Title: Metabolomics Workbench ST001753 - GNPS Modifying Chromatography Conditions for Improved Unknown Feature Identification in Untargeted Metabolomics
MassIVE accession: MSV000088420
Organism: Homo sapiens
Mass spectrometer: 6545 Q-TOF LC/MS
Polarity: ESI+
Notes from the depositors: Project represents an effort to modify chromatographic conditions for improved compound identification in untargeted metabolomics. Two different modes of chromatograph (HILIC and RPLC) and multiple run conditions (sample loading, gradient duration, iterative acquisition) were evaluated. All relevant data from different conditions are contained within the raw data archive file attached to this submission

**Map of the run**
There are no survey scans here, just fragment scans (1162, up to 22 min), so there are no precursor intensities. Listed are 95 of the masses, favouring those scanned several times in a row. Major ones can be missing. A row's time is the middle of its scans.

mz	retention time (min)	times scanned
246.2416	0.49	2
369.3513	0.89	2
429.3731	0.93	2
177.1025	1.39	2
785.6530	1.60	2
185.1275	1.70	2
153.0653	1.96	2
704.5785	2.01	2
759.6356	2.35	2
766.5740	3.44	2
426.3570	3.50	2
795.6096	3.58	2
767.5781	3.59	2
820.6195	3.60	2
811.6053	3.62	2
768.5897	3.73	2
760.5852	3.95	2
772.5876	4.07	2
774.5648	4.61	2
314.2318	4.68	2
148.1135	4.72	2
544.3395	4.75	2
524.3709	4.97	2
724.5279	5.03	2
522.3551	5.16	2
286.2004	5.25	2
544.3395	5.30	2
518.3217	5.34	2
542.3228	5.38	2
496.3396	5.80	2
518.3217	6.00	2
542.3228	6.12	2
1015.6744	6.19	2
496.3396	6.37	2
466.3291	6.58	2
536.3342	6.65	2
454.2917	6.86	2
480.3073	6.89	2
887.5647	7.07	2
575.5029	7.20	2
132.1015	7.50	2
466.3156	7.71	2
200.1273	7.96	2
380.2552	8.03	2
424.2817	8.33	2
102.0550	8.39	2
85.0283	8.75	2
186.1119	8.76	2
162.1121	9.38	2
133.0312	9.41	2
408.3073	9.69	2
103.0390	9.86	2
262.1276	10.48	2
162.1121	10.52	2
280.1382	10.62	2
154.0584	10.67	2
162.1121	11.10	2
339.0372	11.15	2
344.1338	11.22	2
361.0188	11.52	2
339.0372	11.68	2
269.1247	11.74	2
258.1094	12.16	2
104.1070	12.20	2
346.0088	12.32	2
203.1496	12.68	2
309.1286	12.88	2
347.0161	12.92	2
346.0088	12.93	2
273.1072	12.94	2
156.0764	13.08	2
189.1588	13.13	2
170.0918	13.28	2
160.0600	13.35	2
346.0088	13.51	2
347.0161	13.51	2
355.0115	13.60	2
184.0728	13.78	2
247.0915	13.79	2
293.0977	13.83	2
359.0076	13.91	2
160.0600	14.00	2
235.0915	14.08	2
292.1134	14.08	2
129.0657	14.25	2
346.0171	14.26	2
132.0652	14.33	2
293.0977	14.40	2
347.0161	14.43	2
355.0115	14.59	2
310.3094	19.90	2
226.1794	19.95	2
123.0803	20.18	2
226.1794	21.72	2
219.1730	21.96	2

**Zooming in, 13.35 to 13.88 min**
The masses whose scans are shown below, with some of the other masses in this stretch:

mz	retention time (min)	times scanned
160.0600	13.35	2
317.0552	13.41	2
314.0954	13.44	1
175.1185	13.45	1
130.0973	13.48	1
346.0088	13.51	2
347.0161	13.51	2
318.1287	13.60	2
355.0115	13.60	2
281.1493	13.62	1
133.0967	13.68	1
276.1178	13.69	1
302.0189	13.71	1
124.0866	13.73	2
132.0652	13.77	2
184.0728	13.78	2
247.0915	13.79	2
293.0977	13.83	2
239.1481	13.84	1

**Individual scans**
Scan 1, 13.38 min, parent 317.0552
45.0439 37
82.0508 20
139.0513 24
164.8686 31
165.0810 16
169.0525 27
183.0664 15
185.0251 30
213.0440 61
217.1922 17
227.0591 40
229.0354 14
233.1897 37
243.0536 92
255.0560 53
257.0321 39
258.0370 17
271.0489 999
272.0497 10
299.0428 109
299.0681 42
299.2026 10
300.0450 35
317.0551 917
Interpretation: Ranked ion formulas (unconfirmed): C10H13N4O6S+, score 0.19. Mass differences fit CH2O2 to 271.0489.

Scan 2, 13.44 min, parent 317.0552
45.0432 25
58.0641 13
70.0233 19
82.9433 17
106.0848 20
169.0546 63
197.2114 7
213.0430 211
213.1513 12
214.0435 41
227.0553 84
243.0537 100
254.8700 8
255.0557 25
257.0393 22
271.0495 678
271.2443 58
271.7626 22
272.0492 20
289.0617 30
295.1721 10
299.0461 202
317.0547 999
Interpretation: Mass differences fit CH2O2 to 271.0495, C2H2O3 to 243.0537.

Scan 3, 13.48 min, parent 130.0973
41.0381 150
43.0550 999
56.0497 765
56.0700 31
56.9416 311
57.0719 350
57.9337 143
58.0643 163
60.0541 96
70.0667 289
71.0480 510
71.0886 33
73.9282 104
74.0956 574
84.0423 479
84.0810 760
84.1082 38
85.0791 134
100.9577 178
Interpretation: Tentative composition C5H12N3O+. May be an in-source fragment. Confidence 0.90.

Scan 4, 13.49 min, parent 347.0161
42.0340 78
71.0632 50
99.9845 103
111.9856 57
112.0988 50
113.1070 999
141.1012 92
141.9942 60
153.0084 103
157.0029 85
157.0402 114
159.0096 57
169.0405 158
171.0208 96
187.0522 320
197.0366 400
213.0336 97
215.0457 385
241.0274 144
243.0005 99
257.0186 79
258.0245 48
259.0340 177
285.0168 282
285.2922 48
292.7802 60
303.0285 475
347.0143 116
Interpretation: Fragments with one fitting formula: 113.1070 C6H13N2+, 42.0340 C2H4N+.

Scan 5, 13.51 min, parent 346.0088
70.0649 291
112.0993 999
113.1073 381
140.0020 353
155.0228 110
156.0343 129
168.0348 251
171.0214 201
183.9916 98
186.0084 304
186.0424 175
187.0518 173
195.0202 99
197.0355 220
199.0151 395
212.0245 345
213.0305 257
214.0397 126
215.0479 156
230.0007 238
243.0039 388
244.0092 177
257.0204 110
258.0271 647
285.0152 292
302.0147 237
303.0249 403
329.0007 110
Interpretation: Fragments with one fitting formula: 113.1073 C6H13N2+, 70.0649 C4H8N+. Possible markers: 70.0649 (proline immonium).

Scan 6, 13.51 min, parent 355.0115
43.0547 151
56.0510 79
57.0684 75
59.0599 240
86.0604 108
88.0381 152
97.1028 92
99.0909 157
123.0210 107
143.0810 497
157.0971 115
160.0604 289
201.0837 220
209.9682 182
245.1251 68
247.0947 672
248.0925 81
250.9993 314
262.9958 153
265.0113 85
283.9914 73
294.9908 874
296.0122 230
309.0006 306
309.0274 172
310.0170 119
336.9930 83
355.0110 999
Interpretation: Mass differences fit C2H4O2 to 294.9908. Fragments with one fitting formula: 143.0810 C6H11N2O2+, 99.0909 C5H11N2+, 86.0604 C4H8NO+, 59.0599 C2H7N2+, 43.0547 C3H7+.

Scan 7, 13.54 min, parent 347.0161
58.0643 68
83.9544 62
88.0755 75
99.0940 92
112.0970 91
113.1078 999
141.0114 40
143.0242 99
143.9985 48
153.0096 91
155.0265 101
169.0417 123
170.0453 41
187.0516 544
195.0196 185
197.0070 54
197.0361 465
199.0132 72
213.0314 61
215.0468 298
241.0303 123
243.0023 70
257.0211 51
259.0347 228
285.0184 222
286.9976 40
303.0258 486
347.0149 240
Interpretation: Ranked ion formulas (unconfirmed): C9H14N2NaO7P2+, score 0.09. Mass differences fit CO2 to 303.0258. Fragments with one fitting formula: 113.1078 C6H13N2+, 88.0755 C4H10NO+, 58.0643 C3H8N+.

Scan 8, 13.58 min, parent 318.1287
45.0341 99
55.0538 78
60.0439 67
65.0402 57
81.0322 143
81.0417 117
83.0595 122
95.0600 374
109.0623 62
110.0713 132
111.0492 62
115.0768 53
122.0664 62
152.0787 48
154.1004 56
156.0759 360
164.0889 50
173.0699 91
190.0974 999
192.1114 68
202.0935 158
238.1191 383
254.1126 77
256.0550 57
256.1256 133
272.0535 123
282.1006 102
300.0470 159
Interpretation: Tentative composition C12H20N3O7+. Confidence 0.54.
Candidates for C12H19N3O7 [M+H]+, with the chance of each: <small>D</small>-Fructose-<small>L</small>-histidine, O=C(O)C(Cc1cnc[nH]1)NCC(=O)C(O)C(O)C(O)CO 16% | something else 84%

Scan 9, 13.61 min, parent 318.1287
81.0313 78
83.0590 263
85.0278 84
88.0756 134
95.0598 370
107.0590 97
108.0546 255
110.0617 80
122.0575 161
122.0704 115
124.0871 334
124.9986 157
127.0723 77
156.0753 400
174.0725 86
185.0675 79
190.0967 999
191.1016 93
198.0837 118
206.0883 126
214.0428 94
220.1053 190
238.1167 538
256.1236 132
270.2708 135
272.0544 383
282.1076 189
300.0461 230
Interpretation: C12H20N3O7+; most likely C12H19N3O7 as [M+H]+. No structure assigned. This scan alone may not settle the call. Confidence 0.77.
Candidates for C12H19N3O7 [M+H]+, with the chance of each: <small>D</small>-Fructose-<small>L</small>-histidine, O=C(O)C(Cc1cnc[nH]1)NCC(=O)C(O)C(O)C(O)CO 14% | N-(1-Deoxy-1-fructosyl)histidine, O=C(O)C(Cc1c[nH]cn1)NCC1(O)OC(CO)C(O)C1O 9% | O=C(O)C(Cc1cnc[nH]1)NCC1(O)OCC(O)C(O)C1O 3% | something else 74%

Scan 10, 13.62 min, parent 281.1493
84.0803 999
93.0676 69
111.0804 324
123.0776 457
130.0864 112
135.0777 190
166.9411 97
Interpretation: Fragments with one fitting formula: 130.0864 C6H12NO2+, 111.0804 C7H11O+, 84.0803 C5H10N+. Possible markers: 84.0803 (lysine or pipecolate immonium).

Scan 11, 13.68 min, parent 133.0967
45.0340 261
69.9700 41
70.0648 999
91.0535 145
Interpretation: C5H13N2O2+; most likely C5H12N2O2 as [M+H]+. No structure assigned. Confidence 0.75. Likely class: Carboxylic acids and derivatives.
Candidates for C5H12N2O2 [M+H]+, with the chance of each: Ornithine, NCCCC(N)C(=O)O 16% | 2-(2-aminoethylamino)propanoic acid, CC(NCCN)C(=O)O 14% | 2-(1-aminoethylamino)propanoic acid, CC(N)NC(C)C(=O)O 9% | something else 61%

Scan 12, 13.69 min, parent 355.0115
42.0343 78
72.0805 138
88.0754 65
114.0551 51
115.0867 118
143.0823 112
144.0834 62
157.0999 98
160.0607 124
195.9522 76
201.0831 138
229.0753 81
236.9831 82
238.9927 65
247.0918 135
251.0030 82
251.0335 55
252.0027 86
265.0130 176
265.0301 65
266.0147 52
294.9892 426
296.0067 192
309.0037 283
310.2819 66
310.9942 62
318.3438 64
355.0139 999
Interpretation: Mass differences fit C2H4O2 to 294.9892. Fragments with one fitting formula: 115.0867 C5H11N2O+, 114.0551 C5H8NO2+, 88.0754 C4H10NO+, 72.0805 C4H10N+, 42.0343 C2H4N+.

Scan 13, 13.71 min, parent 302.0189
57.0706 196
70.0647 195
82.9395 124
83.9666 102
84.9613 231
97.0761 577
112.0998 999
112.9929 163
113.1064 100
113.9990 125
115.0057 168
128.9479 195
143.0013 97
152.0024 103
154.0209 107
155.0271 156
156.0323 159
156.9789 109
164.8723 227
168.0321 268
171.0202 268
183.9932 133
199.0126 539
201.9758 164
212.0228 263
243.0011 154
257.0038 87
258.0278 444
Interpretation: Fragments with one fitting formula: 97.0761 C5H9N2+, 70.0647 C4H8N+, 57.0706 C4H9+. Possible markers: 70.0647 (proline immonium).

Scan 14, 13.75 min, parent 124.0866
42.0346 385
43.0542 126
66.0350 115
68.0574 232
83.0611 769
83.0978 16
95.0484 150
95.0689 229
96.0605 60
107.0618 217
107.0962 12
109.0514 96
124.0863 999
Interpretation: Tentative composition C6H10N3+. Confidence 0.71.

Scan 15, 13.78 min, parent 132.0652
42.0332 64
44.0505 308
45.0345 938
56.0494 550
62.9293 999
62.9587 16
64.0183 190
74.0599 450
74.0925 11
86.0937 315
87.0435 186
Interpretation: Ion formula C5H10NO3+; adduct and structure open. This scan alone may not settle the call.

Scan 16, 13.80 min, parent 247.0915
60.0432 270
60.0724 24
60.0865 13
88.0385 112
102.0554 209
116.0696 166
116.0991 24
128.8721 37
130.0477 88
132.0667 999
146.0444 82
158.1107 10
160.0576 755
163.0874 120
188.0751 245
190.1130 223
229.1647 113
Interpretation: Tentative composition C9H15N2O6+. The call may need more than this one scan.

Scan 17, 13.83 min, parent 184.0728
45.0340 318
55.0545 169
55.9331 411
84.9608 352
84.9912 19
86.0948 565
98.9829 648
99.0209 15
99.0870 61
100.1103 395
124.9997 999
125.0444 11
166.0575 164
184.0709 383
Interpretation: Ion formula C5H15NO4P+; adduct and structure open. This scan alone may not settle the call.

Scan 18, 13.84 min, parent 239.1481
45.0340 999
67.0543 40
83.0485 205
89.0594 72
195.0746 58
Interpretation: Ranked ion formulas (unconfirmed): C10H23O6+, score 0.83. Top candidate: [M+H]+ of C10H22O6. Fragments with one fitting formula: 89.0594 C4H9O2+, 45.0340 C2H5O+.

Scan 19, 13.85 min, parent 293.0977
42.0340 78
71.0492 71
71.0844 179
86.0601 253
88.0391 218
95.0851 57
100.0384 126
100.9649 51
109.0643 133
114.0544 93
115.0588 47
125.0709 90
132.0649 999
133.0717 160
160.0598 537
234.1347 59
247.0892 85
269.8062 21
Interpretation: [M+H]+ of C10H16N2O8; best candidate, uncertain: EDTA, O=C(O)CN(CCN(CC(=O)O)CC(=O)O)CC(=O)O. Confidence 0.60.
Candidates for C10H16N2O8 [M+H]+, with the chance of each: EDTA, O=C(O)CN(CCN(CC(=O)O)CC(=O)O)CC(=O)O 60% | something else 40%

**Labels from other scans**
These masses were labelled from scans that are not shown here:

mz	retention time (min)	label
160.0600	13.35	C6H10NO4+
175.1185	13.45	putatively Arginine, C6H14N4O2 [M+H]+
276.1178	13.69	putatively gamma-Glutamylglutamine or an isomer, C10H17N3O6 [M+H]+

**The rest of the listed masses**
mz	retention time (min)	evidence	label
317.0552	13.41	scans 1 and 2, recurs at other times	unknown (perhaps background, or a peak's tail)
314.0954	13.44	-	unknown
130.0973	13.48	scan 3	tentatively C5H12N3O+
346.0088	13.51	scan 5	unknown
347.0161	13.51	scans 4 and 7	unknown
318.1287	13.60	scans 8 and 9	probably C12H19N3O7 [M+H]+
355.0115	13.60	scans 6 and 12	unknown
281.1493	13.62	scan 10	unknown
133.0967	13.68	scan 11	probably C5H12N2O2 [M+H]+
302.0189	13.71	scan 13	unknown
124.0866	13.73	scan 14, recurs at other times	tentatively C6H10N3+ (perhaps background, or a peak's tail)
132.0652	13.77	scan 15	probably C5H10NO3+
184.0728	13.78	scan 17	probably C5H15NO4P+
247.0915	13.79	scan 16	tentatively C9H15N2O6+
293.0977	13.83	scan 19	tentatively EDTA, C10H16N2O8 [M+H]+, usually a lab contaminant
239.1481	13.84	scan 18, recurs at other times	unknown (perhaps background, or a peak's tail)